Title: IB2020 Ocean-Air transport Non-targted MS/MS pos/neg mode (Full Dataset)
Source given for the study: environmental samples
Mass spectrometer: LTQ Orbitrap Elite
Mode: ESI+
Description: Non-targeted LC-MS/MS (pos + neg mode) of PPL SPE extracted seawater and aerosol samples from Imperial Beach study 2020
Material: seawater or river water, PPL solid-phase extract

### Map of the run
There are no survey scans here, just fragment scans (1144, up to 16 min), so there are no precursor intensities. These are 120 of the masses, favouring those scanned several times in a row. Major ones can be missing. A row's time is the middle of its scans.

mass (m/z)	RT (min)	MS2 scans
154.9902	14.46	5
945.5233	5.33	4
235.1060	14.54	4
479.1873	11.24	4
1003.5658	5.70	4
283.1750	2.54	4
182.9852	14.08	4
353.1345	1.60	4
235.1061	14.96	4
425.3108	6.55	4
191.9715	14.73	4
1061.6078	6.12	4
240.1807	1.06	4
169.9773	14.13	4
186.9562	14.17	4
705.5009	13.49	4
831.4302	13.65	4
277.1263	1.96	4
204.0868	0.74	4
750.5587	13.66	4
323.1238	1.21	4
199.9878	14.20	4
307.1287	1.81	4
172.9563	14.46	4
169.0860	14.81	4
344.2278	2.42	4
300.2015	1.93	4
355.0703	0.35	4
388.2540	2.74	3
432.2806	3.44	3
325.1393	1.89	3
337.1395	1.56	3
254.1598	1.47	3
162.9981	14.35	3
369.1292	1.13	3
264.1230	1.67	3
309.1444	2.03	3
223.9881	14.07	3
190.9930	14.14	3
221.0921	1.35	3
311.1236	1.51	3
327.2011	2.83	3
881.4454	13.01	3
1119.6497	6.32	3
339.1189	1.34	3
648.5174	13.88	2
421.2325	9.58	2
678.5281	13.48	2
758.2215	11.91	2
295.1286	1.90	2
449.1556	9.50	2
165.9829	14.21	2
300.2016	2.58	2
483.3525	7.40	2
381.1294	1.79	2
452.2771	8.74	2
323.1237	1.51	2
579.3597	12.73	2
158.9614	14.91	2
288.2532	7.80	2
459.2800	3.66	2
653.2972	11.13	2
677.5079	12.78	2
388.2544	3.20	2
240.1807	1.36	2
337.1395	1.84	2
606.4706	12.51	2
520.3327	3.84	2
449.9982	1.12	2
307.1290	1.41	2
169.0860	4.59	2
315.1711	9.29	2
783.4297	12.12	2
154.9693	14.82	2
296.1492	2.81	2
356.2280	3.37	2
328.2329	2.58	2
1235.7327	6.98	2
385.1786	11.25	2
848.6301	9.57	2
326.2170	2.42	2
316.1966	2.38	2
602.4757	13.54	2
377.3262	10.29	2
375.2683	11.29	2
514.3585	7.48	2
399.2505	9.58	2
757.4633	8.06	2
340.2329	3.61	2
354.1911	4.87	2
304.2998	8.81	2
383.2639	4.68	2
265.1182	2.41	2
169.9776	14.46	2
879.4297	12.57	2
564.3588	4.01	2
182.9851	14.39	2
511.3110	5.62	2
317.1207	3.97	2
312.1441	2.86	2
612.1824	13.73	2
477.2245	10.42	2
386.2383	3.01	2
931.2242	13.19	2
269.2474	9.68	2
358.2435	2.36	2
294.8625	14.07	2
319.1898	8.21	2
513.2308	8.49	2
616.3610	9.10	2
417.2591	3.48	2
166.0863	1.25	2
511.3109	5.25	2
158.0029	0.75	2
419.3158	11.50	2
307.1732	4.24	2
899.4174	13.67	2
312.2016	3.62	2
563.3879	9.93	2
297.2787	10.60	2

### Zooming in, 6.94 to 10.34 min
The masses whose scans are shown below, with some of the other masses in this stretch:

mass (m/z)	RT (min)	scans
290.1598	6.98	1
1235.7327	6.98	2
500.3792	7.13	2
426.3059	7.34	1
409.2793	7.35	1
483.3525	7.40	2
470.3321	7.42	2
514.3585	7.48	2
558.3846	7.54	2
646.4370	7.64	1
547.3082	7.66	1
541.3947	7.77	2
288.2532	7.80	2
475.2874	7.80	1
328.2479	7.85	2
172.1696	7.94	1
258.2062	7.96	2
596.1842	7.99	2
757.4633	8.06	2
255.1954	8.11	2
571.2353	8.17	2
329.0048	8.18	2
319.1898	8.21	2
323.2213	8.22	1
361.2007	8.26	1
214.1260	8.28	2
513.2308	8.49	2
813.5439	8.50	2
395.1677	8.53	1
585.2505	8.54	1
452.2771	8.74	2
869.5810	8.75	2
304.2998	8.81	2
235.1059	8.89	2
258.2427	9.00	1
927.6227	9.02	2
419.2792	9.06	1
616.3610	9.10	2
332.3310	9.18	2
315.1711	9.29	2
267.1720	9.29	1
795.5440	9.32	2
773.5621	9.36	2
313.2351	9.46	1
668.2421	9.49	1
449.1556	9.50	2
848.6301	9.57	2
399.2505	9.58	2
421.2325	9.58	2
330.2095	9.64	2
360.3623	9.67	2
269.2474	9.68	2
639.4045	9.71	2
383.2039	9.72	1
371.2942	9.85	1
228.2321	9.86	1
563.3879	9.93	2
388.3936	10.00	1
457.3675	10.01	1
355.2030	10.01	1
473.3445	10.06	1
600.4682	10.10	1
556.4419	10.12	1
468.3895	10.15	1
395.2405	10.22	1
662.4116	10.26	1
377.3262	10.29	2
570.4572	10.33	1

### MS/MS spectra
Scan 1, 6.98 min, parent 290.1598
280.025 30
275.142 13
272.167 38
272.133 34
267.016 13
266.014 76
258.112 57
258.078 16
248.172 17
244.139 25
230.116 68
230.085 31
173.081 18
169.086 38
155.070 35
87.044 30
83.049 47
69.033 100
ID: Composition C13H24NO6+; not identified further. A better scan would help confirm this.

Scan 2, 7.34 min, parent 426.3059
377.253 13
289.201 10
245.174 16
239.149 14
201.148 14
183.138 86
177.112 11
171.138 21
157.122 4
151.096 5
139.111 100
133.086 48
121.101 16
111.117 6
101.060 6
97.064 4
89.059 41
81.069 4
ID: Ion C20H44NO8+, likely [M+NH4]+ of C20H40O8; structure open.
Assigned peaks: 81.069: C6H9+ | 89.059: C4H9O2+ | 101.060: C5H9O2+ | 111.117: C8H15+ | 121.101: C9H13+ | 133.086: C6H13O3+ | 139.111: C9H15O+ | 151.096: C6H15O4+ | 157.122: C9H17O2+ | 171.138: C10H19O2+ | 177.112: C8H17O4+ | 183.138: C11H19O2+ | 201.148: C11H21O3+ | 239.149: C10H23O6+ loss of C10H21NO2 | 377.253: C19H37O7+
Structure candidates for C20H40O8 [M+NH4]+, most likely first: COC(=O)CCCCCCCCOCCOCCOCCOCCOCCO (in silico), p=0.13 | not listed, p=0.87

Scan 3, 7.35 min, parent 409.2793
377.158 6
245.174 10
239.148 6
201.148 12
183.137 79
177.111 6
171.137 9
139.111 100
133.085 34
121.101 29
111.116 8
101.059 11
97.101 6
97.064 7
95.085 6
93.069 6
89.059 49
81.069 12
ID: Comes out with scan 2, and the two masses fit one molecule, C20H40O8, as [M+NH4]+ there and [M+H]+ here. So this ion is probably C20H41O8+.
Assigned peaks: 81.069: C6H9+ | 89.059: C4H9O2+ | 93.069: C7H9+ | 95.085: C7H11+ | 97.064: C6H9O+ | 97.101: C7H13+ | 101.059: C5H9O2+ | 111.116: C8H15+ | 121.101: C9H13+ | 133.085: C6H13O3+ | 139.111: C9H15O+ | 171.137: C10H19O2+ | 177.111: C8H17O4+ | 183.137: C11H19O2+ | 201.148: C11H21O3+ | 239.148: C10H23O6+ loss of C10H18O2 | 245.174: C13H25O4+ loss of C7H16O4

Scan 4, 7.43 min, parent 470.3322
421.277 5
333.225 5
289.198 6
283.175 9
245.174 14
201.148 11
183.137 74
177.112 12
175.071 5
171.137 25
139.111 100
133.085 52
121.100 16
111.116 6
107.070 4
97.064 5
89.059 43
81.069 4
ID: Ion C22H48NO9+, likely [M+NH4]+ of C22H44O9; structure open. Class: Fatty Acyls.
Assigned peaks: 89.059: C4H9O2+ | 97.064: C6H9O+ | 107.070: C4H11O3+ | 111.116: C8H15+ | 121.100: C9H13+ | 133.085: C6H13O3+ | 139.111: C9H15O+ | 171.137: C10H19O2+ | 177.112: C8H17O4+ | 183.137: C11H19O2+ | 201.148: C11H21O3+ | 245.174: C13H25O4+ | 283.175: C12H27O7+ loss of C10H21NO2 | 421.277: C21H41O8+

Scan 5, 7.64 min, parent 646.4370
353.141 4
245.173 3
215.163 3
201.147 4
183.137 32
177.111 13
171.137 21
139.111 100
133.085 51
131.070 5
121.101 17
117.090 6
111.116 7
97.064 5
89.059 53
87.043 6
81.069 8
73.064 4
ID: Ion C30H64NO13+, likely [M+NH4]+ of C30H60O13; structure open. Class: Fatty Acyls.
Assigned peaks: 73.064: C4H9O+ | 81.069: C6H9+ | 87.043: C4H7O2+ | 89.059: C4H9O2+ | 97.064: C6H9O+ | 111.116: C8H15+ | 117.090: C6H13O2+ | 121.101: C9H13+ | 131.070: C6H11O3+ | 133.085: C6H13O3+ | 139.111: C9H15O+ | 171.137: C10H19O2+ | 177.111: C8H17O4+ | 183.137: C11H19O2+ | 201.147: C11H21O3+

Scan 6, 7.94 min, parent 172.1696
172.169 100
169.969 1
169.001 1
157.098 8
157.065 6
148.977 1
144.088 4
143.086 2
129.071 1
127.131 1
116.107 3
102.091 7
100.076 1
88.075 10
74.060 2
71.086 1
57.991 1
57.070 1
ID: Ion C10H22NO+, likely [M+H]+ of C10H21NO; structure open.
Assigned peaks: 57.070: C4H9+ loss of C6H13NO | 71.086: C5H11+ loss of C5H11NO | 74.060: C3H8NO+ loss of C7H14 | 88.075: C4H10NO+ loss of C6H12 | 100.076: C5H10NO+ loss of C5H12 | 102.091: C5H12NO+ loss of C5H10 | 116.107: C6H14NO+ loss of C4H8 | 172.169: precursor
Structure candidates for C10H21NO [M+H]+, most likely first: Decanamide, CCCCCCCCCC(N)=O, p=0.13 | not listed, p=0.87

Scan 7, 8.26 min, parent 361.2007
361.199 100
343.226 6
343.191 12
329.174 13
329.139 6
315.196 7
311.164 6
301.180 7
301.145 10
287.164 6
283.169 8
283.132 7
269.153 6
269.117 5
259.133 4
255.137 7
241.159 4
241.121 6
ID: Composition C21H29O5+; not identified further.

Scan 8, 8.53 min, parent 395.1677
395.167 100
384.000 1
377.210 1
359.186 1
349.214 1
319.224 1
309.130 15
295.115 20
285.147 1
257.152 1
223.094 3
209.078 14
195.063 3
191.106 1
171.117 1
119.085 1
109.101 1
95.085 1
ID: Composition C18H28NaO8+; not identified further.
Assigned peaks: 195.063: C8H12NaO4+ | 209.078: C9H14NaO4+ loss of C9H14O4 | 223.094: C10H16NaO4+ loss of C8H12O4 | 295.115: C13H20NaO6+ loss of C5H8O2 | 309.130: C14H22NaO6+ loss of C4H6O2 | 395.167: precursor

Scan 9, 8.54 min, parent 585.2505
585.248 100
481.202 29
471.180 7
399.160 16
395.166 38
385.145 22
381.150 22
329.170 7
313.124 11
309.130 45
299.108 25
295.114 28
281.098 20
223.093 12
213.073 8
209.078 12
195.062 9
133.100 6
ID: Ion C26H42NaO13+, likely [M+Na]+ of C26H42O13; structure open.
Assigned peaks: 133.100: C10H13+ | 195.062: C8H12NaO4+ | 209.078: C9H14NaO4+ | 213.073: C8H14NaO5+ | 223.093: C10H16NaO4+ | 281.098: C12H18NaO6+ | 295.114: C13H20NaO6+ | 299.108: C12H20NaO7+ | 309.130: C14H22NaO6+ | 313.124: C13H22NaO7+ | 329.170: C18H26NaO4+ | 381.150: C17H26NaO8+ | 385.145: C16H26NaO9+ | 395.166: C18H28NaO8+ loss of C8H14O5 | 399.160: C17H28NaO9+ loss of C9H14O4 | 481.202: C22H34NaO10+ loss of C4H8O3 | 585.248: precursor

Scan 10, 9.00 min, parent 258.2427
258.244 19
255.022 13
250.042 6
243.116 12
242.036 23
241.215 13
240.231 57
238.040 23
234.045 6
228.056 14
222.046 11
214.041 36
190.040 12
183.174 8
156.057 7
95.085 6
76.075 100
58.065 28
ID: [M+H]+ of C15H31NO2; a weak lead is Lauric isopropanolamide, CCCCCCCCCCCC(=O)NCC(C)O or something close to it.
Assigned peaks: 58.065: C3H8N+ | 76.075: C3H10NO+ loss of C12H22O | 95.085: C7H11+ | 183.174: C12H23O+ loss of C3H9NO | 240.231: C15H30NO+ loss of H2O | 241.215: C15H29O2+ loss of NH3 | 258.244: precursor
Structure candidates for C15H31NO2 [M+H]+, most likely first: Lauric isopropanolamide, CCCCCCCCCCCC(=O)NCC(C)O, p=0.36 | not listed, p=0.64

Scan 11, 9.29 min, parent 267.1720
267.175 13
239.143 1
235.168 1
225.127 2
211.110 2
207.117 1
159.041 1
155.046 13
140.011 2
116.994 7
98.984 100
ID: C12H27O4P, seen as [M+H]+; assigned to Tributyl phosphate, CCCCOP(=O)(OCCCC)OCCCC.
Assigned peaks: 98.984: H4O4P+ loss of C12H24 | 155.046: C4H12O4P+ loss of C8H16
Structure candidates for C12H27O4P [M+H]+, most likely first: Tributyl phosphate, CCCCOP(=O)(OCCCC)OCCCC, p=0.90 | not listed, p=0.10

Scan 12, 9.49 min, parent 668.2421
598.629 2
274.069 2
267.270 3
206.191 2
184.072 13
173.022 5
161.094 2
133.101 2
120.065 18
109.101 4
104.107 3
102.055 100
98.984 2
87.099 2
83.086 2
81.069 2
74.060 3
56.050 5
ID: Fragments with one fitting formula: 120.065 C4H10NO3+, 102.055 C4H8NO2+.

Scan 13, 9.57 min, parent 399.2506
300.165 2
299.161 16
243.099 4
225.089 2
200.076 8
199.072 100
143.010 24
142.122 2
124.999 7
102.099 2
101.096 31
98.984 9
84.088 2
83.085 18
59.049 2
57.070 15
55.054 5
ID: Tri(butoxyethyl)phosphate, C18H39O7P, [M+H]+, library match (level 2). SMILES CCCCOCCOP(=O)(OCCOCCCC)OCCOCCCC.
Assigned peaks: 57.070: C4H9+ | 59.049: C3H7O+ | 83.085: C6H11+ | 98.984: H4O4P+ | 101.096: C6H13O+ | 124.999: C2H6O4P+ | 143.010: C2H8O5P+ | 199.072: C6H16O5P+ | 225.089: C8H18O5P+ loss of C10H22O2 | 243.099: C8H20O6P+ loss of C10H20O | 299.161: C12H28O6P+ loss of C6H12O

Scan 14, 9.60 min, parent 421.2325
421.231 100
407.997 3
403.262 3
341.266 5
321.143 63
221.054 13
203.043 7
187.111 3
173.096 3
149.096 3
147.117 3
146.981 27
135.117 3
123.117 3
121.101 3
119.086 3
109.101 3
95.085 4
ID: Appears at about the same time as scan 13, and the two masses fit one molecule, C18H39O7P, as [M+H]+ there and [M+Na]+ here. [M+Na]+ of C18H39O7P: Tri(butoxyethyl)phosphate, CCCCOCCOP(=O)(OCCOCCCC)OCCOCCCC, or an isomer much like it.
Assigned peaks: 95.085: C7H11+ | 109.101: C8H13+ | 119.086: C9H11+ | 121.101: C9H13+ | 123.117: C9H15+ | 135.117: C10H15+ | 146.981: C2H5NaO4P+ | 147.117: C11H15+ | 149.096: C10H13O+ | 173.096: C12H13O+ | 187.111: C13H15O+ | 203.043: C6H13NaO4P+ | 221.054: C6H15NaO5P+ | 321.143: C12H27NaO6P+ loss of C6H12O | 341.266: C18H38NaO4+ loss of HPO3 | 421.231: precursor
Structure candidates for C18H39O7P [M+Na]+, most likely first: Tri(butoxyethyl)phosphate, CCCCOCCOP(=O)(OCCOCCCC)OCCOCCCC, p=0.46 | tris(6-hydroxyhexyl) phosphate, O=P(OCCCCCCO)(OCCCCCCO)OCCCCCCO, p=0.10 | tris[2-(2-methylpropoxy)ethyl] phosphate, CC(C)COCCOP(=O)(OCCOCC(C)C)OCCOCC(C)C, p=0.07 | not listed, p=0.37

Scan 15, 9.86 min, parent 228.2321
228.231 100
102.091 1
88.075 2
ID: [M+H]+ of C14H29NO: Tetradecanamide, CCCCCCCCCCCCCC(N)=O, or an isomer much like it. Class: Fatty Acyls.
Assigned peaks: 88.075: C4H10NO+ loss of C10H20 | 102.091: C5H12NO+ loss of C9H18 | 228.231: precursor

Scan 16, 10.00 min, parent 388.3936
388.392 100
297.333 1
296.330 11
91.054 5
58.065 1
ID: [M]+ of C27H50N: N-Benzyldimethylstearyl ammonium, CCCCCCCCCCCCCCCCCC[N+](C)(C)Cc1ccccc1, or an isomer much like it. Class: Benzene and substituted derivatives.
Assigned peaks: 58.065: C3H8N+ | 91.054: C7H7+ | 296.330: C20H42N+ loss of C7H8 | 388.392: precursor

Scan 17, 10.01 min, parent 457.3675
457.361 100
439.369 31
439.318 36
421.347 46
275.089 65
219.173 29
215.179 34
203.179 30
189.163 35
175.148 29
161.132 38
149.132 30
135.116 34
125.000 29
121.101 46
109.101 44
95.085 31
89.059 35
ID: Ion C30H49O3+, likely [M+H]+ of C30H48O3; structure open.
Assigned peaks: 95.085: C7H11+ | 109.101: C8H13+ | 121.101: C9H13+ | 135.116: C10H15+ | 149.132: C11H17+ | 161.132: C12H17+ | 175.148: C13H19+ | 189.163: C14H21+ | 203.179: C15H23+ | 215.179: C16H23+ | 219.173: C15H23O+ | 457.361: precursor

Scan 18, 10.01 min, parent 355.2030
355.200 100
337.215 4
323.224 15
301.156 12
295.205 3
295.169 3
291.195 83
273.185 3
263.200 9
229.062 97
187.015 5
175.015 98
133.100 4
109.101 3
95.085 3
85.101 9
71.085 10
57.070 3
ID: Ion C19H32O4P+, likely [M+H]+ of C19H31O4P; structure open. A better scan would help confirm this.
Assigned peaks: 71.085: C5H11+ | 85.101: C6H13+ | 175.015: C6H8O4P+ loss of C13H24 | 187.015: C7H8O4P+ loss of C12H24 | 229.062: C10H14O4P+ loss of C9H18 | 301.156: C15H26O4P+ loss of C4H6 | 355.200: precursor

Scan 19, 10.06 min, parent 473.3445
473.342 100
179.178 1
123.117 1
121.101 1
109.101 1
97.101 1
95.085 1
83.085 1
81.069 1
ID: [M+Na]+ of C24H50O7; a weak lead is Hexaethylene glycol monododecyl ether, CCCCCCCCCCCCOCCOCCOCCOCCOCCOCCO or something close to it. Class: Organooxygen compounds. Another ion of the same compound would help confirm this.
Assigned peaks: 81.069: C6H9+ | 83.085: C6H11+ | 95.085: C7H11+ | 97.101: C7H13+ | 109.101: C8H13+ | 121.101: C9H13+ | 123.117: C9H15+ | 179.178: C13H23+ | 473.342: precursor

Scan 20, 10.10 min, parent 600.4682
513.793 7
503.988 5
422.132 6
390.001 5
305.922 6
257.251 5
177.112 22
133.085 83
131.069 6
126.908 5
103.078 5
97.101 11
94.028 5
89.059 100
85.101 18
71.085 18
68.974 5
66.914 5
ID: Likely Polidocanol, CCCCCCCCCCCCOCCOCCOCCOCCOCCOCCOCCOCCOCCO or a close isomer (C30H62O10, [M+NH4]+).
Assigned peaks: 71.085: C5H11+ | 85.101: C6H13+ | 89.059: C4H9O2+ | 97.101: C7H13+ | 131.069: C6H11O3+ | 133.085: C6H13O3+ | 177.112: C8H17O4+

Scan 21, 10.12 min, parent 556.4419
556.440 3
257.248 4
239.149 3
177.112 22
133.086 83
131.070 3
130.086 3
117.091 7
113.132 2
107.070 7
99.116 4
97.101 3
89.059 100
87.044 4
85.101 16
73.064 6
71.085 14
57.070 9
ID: [M+NH4]+ of C28H58O9; a weak lead is Octaethylene glycol monododecyl ether, CCCCCCCCCCCCOCCOCCOCCOCCOCCOCCOCCOCCO or something close to it.
Assigned peaks: 57.070: C4H9+ | 71.085: C5H11+ | 73.064: C4H9O+ | 85.101: C6H13+ | 87.044: C4H7O2+ | 89.059: C4H9O2+ | 107.070: C4H11O3+ | 117.091: C6H13O2+ | 133.086: C6H13O3+ | 177.112: C8H17O4+ | 556.440: precursor

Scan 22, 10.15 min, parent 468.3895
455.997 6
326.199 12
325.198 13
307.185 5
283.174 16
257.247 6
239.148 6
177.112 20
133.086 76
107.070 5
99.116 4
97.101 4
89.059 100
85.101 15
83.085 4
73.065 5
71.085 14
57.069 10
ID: Ion C24H54NO7+, likely [M+NH4]+ of C24H50O7; structure open.
Assigned peaks: 57.069: C4H9+ | 71.085: C5H11+ | 73.065: C4H9O+ | 85.101: C6H13+ | 97.101: C7H13+ | 99.116: C7H15+ | 107.070: C4H11O3+ | 239.148: C10H23O6+ | 257.247: C16H33O2+ | 283.174: C12H27O7+ loss of C12H27N
Structure candidates for C24H50O7 [M+NH4]+, most likely first: Hexaethylene glycol monododecyl ether, CCCCCCCCCCCCOCCOCCOCCOCCOCCOCCO, p=0.38 | CCCCCCCCCCC(C)OCCOCCOCCOCCOCCOCCO (in silico), p=0.05 | not listed, p=0.57

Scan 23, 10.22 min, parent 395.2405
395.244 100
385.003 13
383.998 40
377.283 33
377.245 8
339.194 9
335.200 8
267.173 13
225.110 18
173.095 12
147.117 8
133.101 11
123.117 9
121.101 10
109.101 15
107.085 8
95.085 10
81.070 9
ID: Fragments with one fitting formula: 147.117 C11H15+, 133.101 C10H13+, 123.117 C9H15+, 121.101 C9H13+, 109.101 C8H13+, 107.085 C8H11+, 95.085 C7H11+, 81.070 C6H9+.

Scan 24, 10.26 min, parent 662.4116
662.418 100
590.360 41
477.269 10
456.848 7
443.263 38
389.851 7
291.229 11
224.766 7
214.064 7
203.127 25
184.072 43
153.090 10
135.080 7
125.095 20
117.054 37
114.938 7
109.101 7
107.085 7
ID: Fragments with one fitting formula: 135.080 C9H11O+, 117.054 C5H9O3+, 109.101 C8H13+, 107.085 C8H11+.

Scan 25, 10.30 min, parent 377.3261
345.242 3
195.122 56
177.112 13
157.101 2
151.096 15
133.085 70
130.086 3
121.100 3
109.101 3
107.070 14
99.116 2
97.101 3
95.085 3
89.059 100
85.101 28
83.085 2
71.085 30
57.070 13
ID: [M+H]+ of C21H44O5; a weak lead is 2-[2-[2-(2-tridecoxyethoxy)ethoxy]ethoxy]ethanol, CCCCCCCCCCCCCOCCOCCOCCOCCO or something close to it.
Assigned peaks: 57.070: C4H9+ | 71.085: C5H11+ | 85.101: C6H13+ | 107.070: C4H11O3+ | 151.096: C6H15O4+ | 195.122: C8H19O5+ loss of C13H26

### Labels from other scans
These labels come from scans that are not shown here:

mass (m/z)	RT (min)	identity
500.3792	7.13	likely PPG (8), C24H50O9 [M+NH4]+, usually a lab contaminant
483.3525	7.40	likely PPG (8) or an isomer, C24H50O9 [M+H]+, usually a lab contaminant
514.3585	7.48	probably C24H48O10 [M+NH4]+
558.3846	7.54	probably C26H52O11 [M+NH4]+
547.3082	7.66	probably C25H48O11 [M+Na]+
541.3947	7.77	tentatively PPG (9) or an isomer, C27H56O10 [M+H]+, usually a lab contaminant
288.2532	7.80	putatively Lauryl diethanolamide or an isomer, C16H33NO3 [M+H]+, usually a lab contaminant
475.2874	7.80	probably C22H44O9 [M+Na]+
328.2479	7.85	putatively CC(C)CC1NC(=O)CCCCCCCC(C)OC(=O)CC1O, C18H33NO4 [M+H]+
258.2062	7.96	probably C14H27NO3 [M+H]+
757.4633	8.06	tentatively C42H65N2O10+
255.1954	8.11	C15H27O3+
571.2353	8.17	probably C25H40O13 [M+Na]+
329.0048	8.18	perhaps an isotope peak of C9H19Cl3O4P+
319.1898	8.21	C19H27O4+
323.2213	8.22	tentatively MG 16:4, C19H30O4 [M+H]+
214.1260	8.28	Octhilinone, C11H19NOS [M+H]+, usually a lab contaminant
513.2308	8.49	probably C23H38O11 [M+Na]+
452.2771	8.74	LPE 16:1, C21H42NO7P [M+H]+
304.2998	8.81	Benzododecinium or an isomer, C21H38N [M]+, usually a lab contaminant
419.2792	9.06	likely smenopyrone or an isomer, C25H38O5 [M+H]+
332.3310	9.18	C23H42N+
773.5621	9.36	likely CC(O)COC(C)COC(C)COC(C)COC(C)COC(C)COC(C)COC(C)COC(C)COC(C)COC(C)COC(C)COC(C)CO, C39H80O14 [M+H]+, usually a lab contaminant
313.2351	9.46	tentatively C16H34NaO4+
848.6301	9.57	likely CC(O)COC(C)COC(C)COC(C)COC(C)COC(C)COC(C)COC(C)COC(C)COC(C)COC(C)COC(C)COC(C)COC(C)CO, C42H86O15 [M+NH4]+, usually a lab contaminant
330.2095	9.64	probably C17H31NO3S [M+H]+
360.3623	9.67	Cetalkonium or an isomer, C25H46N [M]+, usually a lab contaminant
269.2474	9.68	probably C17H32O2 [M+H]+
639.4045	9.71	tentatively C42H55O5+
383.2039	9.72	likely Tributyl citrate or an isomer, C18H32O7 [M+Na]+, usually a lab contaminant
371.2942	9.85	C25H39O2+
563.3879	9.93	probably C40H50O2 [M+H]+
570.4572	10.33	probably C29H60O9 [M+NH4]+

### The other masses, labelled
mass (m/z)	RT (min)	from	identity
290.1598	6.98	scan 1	probably C13H24NO6+
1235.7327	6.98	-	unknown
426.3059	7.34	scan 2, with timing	probably [M+NH4]+ of the molecule that gives 409.2793 (C20H40O8)
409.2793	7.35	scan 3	probably C20H40O8 [M+H]+
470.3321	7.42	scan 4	probably C22H44O9 [M+NH4]+
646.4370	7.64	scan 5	probably C30H60O13 [M+NH4]+
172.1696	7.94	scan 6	probably C10H21NO [M+H]+
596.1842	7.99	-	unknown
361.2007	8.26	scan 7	probably C21H29O5+
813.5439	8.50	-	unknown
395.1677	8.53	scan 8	C18H28NaO8+
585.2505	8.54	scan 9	probably C26H42O13 [M+Na]+
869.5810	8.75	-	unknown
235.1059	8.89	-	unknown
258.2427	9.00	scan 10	tentatively Lauric isopropanolamide or an isomer, C15H31NO2 [M+H]+
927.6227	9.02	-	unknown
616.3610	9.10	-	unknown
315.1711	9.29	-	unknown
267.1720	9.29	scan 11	Tributyl phosphate, C12H27O4P [M+H]+, usually a lab contaminant
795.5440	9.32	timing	probably [M+Na]+ of the molecule that gives 773.5621 (C39H80O14), usually a lab contaminant
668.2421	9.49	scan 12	unknown
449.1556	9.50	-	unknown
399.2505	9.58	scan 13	putatively Tri(butoxyethyl)phosphate, C18H39O7P [M+H]+, usually a lab contaminant
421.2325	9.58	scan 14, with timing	probably [M+Na]+ of the molecule that gives 399.2505 (putatively Tri(butoxyethyl)phosphate), usually a lab contaminant
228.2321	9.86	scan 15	Tetradecanamide or an isomer, C14H29NO [M+H]+, usually a lab contaminant
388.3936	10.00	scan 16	N-Benzyldimethylstearyl ammonium or an isomer, C27H50N [M]+, usually a lab contaminant
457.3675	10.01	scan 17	probably C30H48O3 [M+H]+
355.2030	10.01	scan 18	probably C19H31O4P [M+H]+
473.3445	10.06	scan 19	tentatively Hexaethylene glycol monododecyl ether or an isomer, C24H50O7 [M+Na]+, usually a lab contaminant
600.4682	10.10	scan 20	likely Polidocanol or an isomer, C30H62O10 [M+NH4]+, usually a lab contaminant
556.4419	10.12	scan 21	tentatively Octaethylene glycol monododecyl ether or an isomer, C28H58O9 [M+NH4]+, usually a lab contaminant
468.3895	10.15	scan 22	probably C24H50O7 [M+NH4]+
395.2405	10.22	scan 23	unknown
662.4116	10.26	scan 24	unknown
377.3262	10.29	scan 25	tentatively 2-[2-[2-(2-tridecoxyethoxy)ethoxy]ethoxy]ethanol or an isomer, C21H44O5 [M+H]+, usually a lab contaminant

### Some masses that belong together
- At 7.35 min, 2 masses probably come from one molecule, C20H40O8: 409.2793 [M+H]+ and 426.3059 [M+NH4]+.
- At 9.36 min, 2 masses probably come from one molecule, likely CC(O)COC(C)COC(C)COC(C)COC(C)COC(C)COC(C)COC(C)COC(C)COC(C)COC(C)COC(C)COC(C)CO (C39H80O14), usually a lab contaminant: 773.5621 [M+H]+ and 795.5440 [M+Na]+.
- At 9.58 min, 2 masses probably come from one molecule, putatively Tri(butoxyethyl)phosphate (C18H39O7P), usually a lab contaminant: 399.2505 [M+H]+ and 421.2325 [M+Na]+.